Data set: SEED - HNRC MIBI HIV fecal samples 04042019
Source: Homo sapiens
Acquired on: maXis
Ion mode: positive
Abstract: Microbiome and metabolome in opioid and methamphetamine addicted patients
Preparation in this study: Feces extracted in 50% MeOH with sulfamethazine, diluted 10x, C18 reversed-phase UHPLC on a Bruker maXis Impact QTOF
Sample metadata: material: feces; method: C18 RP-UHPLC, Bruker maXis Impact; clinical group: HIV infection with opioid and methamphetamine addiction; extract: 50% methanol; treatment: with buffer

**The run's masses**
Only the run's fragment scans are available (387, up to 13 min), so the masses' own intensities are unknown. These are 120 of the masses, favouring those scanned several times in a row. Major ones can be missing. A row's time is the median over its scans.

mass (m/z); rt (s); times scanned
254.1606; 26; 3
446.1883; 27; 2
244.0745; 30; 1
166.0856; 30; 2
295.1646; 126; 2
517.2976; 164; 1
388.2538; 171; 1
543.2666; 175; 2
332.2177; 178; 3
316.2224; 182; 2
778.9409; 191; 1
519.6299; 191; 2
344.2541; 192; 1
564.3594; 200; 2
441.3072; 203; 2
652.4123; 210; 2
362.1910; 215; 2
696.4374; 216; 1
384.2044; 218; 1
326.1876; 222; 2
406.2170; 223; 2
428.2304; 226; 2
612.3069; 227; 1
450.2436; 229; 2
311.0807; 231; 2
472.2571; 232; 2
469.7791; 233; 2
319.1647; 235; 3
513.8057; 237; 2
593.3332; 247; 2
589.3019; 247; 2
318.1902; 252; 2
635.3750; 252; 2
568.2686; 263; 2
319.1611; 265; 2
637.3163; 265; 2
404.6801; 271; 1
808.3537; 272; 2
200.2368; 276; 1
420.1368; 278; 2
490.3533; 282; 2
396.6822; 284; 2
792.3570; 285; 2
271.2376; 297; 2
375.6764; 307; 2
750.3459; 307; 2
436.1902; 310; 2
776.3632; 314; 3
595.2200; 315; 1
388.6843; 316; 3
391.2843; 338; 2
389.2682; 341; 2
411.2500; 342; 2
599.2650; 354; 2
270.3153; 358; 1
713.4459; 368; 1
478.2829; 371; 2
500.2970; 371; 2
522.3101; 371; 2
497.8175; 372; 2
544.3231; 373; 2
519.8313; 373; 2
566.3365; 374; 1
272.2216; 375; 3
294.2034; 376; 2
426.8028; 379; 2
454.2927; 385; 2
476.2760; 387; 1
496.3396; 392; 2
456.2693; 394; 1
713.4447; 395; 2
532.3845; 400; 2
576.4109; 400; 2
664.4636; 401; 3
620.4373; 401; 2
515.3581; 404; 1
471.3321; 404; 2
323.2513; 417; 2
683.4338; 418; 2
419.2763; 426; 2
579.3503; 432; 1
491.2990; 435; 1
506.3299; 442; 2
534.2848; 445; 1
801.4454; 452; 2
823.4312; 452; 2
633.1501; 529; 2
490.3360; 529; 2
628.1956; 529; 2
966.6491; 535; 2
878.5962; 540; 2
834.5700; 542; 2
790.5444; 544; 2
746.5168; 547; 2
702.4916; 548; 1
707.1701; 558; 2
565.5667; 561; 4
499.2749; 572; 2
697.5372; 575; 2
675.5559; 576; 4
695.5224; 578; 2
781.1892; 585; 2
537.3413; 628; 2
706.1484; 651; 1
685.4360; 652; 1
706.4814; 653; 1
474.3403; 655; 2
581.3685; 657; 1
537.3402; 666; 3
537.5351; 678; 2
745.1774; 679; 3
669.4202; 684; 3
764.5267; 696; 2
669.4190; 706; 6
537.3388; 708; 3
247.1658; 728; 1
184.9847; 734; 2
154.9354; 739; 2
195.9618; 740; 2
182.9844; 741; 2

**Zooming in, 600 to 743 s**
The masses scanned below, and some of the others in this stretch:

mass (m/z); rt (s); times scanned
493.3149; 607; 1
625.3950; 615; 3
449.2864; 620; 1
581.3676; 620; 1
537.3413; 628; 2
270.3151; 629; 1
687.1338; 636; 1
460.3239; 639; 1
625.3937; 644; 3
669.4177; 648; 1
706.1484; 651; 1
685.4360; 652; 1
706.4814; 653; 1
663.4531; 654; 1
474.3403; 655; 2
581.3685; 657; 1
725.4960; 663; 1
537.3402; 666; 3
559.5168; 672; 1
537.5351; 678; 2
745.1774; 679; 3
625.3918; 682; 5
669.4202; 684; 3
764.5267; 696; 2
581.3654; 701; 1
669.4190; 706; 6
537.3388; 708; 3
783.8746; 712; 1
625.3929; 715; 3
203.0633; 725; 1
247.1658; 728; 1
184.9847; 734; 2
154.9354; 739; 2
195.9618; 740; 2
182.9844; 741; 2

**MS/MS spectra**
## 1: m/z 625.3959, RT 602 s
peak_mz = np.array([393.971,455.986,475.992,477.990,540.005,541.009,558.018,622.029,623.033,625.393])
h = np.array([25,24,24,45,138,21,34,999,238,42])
Tentative composition C34H57O10+. The call may need more than this one scan. Some main peaks are unassigned, so the spectrum may be mixed.

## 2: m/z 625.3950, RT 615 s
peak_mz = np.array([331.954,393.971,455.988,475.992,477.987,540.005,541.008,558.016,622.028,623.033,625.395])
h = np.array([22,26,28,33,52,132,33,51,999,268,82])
Tentative composition C32H58NaO10+. This ion alone may not settle the call. Some main peaks are unassigned, so the spectrum may be mixed.

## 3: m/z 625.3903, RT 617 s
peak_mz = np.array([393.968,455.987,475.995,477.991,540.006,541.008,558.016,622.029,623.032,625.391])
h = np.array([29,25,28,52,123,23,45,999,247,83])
Tentative composition C32H58NaO10+. This ion alone may not settle the call. Some main peaks are unassigned, so the spectrum may be mixed.

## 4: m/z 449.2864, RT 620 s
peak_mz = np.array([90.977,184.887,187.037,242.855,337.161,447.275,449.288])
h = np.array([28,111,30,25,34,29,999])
Tentative composition C24H42NaO6+. This ion alone may not settle the call.

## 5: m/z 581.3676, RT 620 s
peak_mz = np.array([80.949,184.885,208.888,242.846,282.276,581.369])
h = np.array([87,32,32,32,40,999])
Tentative composition C32H53O9+. A better scan would help confirm this.

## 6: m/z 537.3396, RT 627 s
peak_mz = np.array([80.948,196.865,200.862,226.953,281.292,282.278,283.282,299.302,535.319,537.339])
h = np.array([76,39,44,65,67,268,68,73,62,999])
Tentative composition C28H50NaO8+. This ion alone may not settle the call.

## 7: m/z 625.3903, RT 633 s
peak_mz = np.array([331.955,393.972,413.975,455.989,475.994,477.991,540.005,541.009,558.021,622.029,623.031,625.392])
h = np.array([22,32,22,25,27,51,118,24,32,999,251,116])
Tentative composition C32H58NaO10+. This ion alone may not settle the call. Some main peaks are unassigned, so the spectrum may be mixed.

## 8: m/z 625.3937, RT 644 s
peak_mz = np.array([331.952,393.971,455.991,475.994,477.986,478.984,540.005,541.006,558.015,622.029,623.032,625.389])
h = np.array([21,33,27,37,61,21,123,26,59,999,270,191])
Composition C32H58NaO10+; not identified further. This ion alone may not settle the call. Some main peaks are unassigned, so the spectrum may be mixed.

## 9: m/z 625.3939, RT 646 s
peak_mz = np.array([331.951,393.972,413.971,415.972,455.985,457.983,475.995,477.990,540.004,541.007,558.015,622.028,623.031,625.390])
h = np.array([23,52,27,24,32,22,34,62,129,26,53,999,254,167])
Composition C32H58NaO10+; not identified further. This ion alone may not settle the call. Some main peaks are unassigned, so the spectrum may be mixed.

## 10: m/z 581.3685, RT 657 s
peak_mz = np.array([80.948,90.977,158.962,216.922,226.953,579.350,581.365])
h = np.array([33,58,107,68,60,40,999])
Tentative composition C30H54NaO9+. This ion alone may not settle the call.

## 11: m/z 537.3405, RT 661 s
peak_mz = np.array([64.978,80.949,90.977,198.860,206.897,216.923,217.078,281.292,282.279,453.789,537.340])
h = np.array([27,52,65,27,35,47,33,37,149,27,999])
Tentative composition C28H50NaO8+. This ion alone may not settle the call.

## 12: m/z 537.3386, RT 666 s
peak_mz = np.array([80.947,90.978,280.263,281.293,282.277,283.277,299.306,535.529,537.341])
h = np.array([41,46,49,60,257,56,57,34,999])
Tentative composition C28H50NaO8+. This ion alone may not settle the call.

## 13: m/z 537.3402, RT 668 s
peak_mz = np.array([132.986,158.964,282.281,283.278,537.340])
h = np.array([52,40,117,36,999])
Tentative composition C28H50NaO8+. This ion alone may not settle the call.

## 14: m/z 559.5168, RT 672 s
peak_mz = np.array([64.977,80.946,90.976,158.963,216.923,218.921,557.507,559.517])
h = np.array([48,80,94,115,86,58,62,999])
Reads as inorganic or metal-containing ion. Estimated probability 0.80.

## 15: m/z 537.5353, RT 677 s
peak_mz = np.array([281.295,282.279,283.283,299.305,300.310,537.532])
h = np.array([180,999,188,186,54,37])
[M+H]+ of C34H68N2O2; a weak lead is N-[2-(hexadecanoylamino)ethyl]hexadecanamide, CCCCCCCCCCCCCCCC(=O)NCCNC(=O)CCCCCCCCCCCCCCC or something close to it. Estimated probability 0.68. Likely class: Fatty Acyls.
Peak formulas, by exact mass:
281.295 C18H37N2+
282.279 C18H36NO+
299.305 C18H39N2O+
537.532 C34H69N2O2+ precursor

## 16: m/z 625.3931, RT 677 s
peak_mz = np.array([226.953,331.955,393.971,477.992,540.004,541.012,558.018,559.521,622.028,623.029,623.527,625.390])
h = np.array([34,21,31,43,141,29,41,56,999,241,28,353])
Tentative composition C32H58NaO10+. This ion alone may not settle the call. Some main peaks are unassigned, so the spectrum may be mixed.

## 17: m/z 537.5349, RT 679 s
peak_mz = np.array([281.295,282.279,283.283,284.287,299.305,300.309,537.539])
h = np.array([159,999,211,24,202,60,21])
[M+H]+ of C34H68N2O2; a weak lead is N-[2-(hexadecanoylamino)ethyl]hexadecanamide, CCCCCCCCCCCCCCCC(=O)NCCNC(=O)CCCCCCCCCCCCCCC or something close to it. Estimated probability 0.68. Likely class: Fatty Acyls.
Peak formulas, by exact mass:
281.295 C18H37N2+
282.279 C18H36NO+
299.305 C18H39N2O+
537.539 C34H69N2O2+ precursor

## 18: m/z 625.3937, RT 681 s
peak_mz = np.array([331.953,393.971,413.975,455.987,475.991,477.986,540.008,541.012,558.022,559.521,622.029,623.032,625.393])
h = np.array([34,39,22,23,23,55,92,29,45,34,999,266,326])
Tentative composition C34H57O10+. The call may need more than this one scan. Some main peaks are unassigned, so the spectrum may be mixed.

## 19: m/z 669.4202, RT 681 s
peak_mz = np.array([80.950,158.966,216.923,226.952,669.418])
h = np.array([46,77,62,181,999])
Tentative composition C34H62NaO11+. This ion alone may not settle the call.

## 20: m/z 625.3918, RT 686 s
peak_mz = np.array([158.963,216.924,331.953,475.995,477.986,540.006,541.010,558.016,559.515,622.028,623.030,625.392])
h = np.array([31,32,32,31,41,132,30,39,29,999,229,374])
Tentative composition C32H58NaO10+. This ion alone may not settle the call. Some main peaks are unassigned, so the spectrum may be mixed.

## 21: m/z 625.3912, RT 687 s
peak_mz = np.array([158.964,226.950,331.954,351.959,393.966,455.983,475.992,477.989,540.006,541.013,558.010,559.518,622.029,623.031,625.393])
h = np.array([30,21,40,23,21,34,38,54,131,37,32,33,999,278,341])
Tentative composition C32H58NaO10+. This ion alone may not settle the call. Some main peaks are unassigned, so the spectrum may be mixed.

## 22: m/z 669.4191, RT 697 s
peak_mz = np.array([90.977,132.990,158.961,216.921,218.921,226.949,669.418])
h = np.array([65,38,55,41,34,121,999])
Tentative composition C34H62NaO11+. This ion alone may not settle the call.

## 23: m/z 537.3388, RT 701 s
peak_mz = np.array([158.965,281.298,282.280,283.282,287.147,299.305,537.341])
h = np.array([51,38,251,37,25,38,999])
Tentative composition C28H50NaO8+. This ion alone may not settle the call.

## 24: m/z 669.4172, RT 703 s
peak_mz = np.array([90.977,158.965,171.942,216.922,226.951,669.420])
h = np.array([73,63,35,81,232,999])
Tentative composition C34H62NaO11+. This ion alone may not settle the call.

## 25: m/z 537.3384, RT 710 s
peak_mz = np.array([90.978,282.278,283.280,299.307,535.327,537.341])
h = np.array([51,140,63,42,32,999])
Tentative composition C28H50NaO8+. This ion alone may not settle the call.

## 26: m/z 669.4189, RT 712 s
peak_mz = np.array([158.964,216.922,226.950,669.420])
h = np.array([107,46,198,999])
Tentative composition C34H62NaO11+. This ion alone may not settle the call.

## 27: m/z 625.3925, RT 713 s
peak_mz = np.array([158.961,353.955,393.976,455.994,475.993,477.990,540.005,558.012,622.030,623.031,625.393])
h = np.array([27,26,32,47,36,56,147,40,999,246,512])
Tentative composition C32H58NaO10+. This ion alone may not settle the call. Some main peaks are unassigned, so the spectrum may be mixed.

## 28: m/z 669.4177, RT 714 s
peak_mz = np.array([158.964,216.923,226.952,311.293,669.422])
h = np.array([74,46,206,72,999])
Composition C34H62NaO11+; not identified further. This ion alone may not settle the call.

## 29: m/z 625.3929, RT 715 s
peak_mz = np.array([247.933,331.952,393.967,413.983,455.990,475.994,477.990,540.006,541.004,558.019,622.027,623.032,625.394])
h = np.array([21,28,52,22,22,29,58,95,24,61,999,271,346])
Tentative composition C32H58NaO10+. This ion alone may not settle the call. Some main peaks are unassigned, so the spectrum may be mixed.

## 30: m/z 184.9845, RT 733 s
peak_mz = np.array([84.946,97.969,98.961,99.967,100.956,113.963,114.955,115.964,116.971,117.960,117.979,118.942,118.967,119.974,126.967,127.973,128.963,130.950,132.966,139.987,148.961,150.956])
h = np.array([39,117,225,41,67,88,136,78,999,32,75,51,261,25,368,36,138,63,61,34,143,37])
Reads as inorganic or metal-containing ion. Estimated probability 0.80.

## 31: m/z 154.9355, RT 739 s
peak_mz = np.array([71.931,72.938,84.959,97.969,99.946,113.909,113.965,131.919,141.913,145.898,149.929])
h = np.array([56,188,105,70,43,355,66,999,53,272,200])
Reads as inorganic or metal-containing ion. Estimated probability 0.80.

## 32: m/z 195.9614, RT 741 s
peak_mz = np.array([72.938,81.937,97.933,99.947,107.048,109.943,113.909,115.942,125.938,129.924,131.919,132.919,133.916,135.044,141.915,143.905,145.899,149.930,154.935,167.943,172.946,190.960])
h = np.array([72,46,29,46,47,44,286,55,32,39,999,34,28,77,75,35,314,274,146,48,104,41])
Reads as inorganic or metal-containing ion. Estimated probability 0.80.

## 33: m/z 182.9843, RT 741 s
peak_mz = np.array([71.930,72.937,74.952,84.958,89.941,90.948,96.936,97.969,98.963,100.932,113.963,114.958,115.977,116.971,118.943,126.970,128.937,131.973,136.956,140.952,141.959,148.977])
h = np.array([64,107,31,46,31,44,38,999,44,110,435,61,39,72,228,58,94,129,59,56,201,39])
Reads as inorganic or metal-containing ion. Estimated probability 0.80.

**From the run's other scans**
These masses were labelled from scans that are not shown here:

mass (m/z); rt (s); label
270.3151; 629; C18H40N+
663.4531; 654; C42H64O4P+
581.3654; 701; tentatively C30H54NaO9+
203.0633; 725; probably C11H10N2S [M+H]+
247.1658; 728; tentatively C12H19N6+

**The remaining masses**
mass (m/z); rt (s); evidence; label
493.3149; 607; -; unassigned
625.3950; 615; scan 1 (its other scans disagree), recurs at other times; tentatively C34H57O10+ (the spectrum may be mixed) (perhaps background, or a peak's tail)
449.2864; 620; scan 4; tentatively C24H42NaO6+
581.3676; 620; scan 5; tentatively C32H53O9+
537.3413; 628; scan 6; tentatively C28H50NaO8+
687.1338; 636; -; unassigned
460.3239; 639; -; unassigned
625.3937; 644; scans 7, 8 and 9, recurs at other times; tentatively C32H58NaO10+ (the spectrum may be mixed) (perhaps background, or a peak's tail)
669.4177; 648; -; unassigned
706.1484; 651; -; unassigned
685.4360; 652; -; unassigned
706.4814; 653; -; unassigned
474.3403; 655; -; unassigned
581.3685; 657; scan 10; tentatively C30H54NaO9+
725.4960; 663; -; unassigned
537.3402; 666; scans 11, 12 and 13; tentatively C28H50NaO8+
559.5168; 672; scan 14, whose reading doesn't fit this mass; unassigned
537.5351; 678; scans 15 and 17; tentatively N-[2-(hexadecanoylamino)ethyl]hexadecanamide or an isomer, C34H68N2O2 [M+H]+, usually a lab contaminant
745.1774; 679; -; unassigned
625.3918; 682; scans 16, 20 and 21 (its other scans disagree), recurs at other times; tentatively C32H58NaO10+ (the spectrum may be mixed) (perhaps background, or a peak's tail)
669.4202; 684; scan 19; tentatively C34H62NaO11+
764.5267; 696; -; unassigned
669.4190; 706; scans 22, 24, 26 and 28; tentatively C34H62NaO11+
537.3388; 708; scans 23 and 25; tentatively C28H50NaO8+
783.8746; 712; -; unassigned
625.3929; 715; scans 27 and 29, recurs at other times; tentatively C32H58NaO10+ (the spectrum may be mixed) (perhaps background, or a peak's tail)
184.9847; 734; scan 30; probably an inorganic or metal-containing ion
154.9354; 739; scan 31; probably an inorganic or metal-containing ion
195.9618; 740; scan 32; probably an inorganic or metal-containing ion
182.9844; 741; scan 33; probably an inorganic or metal-containing ion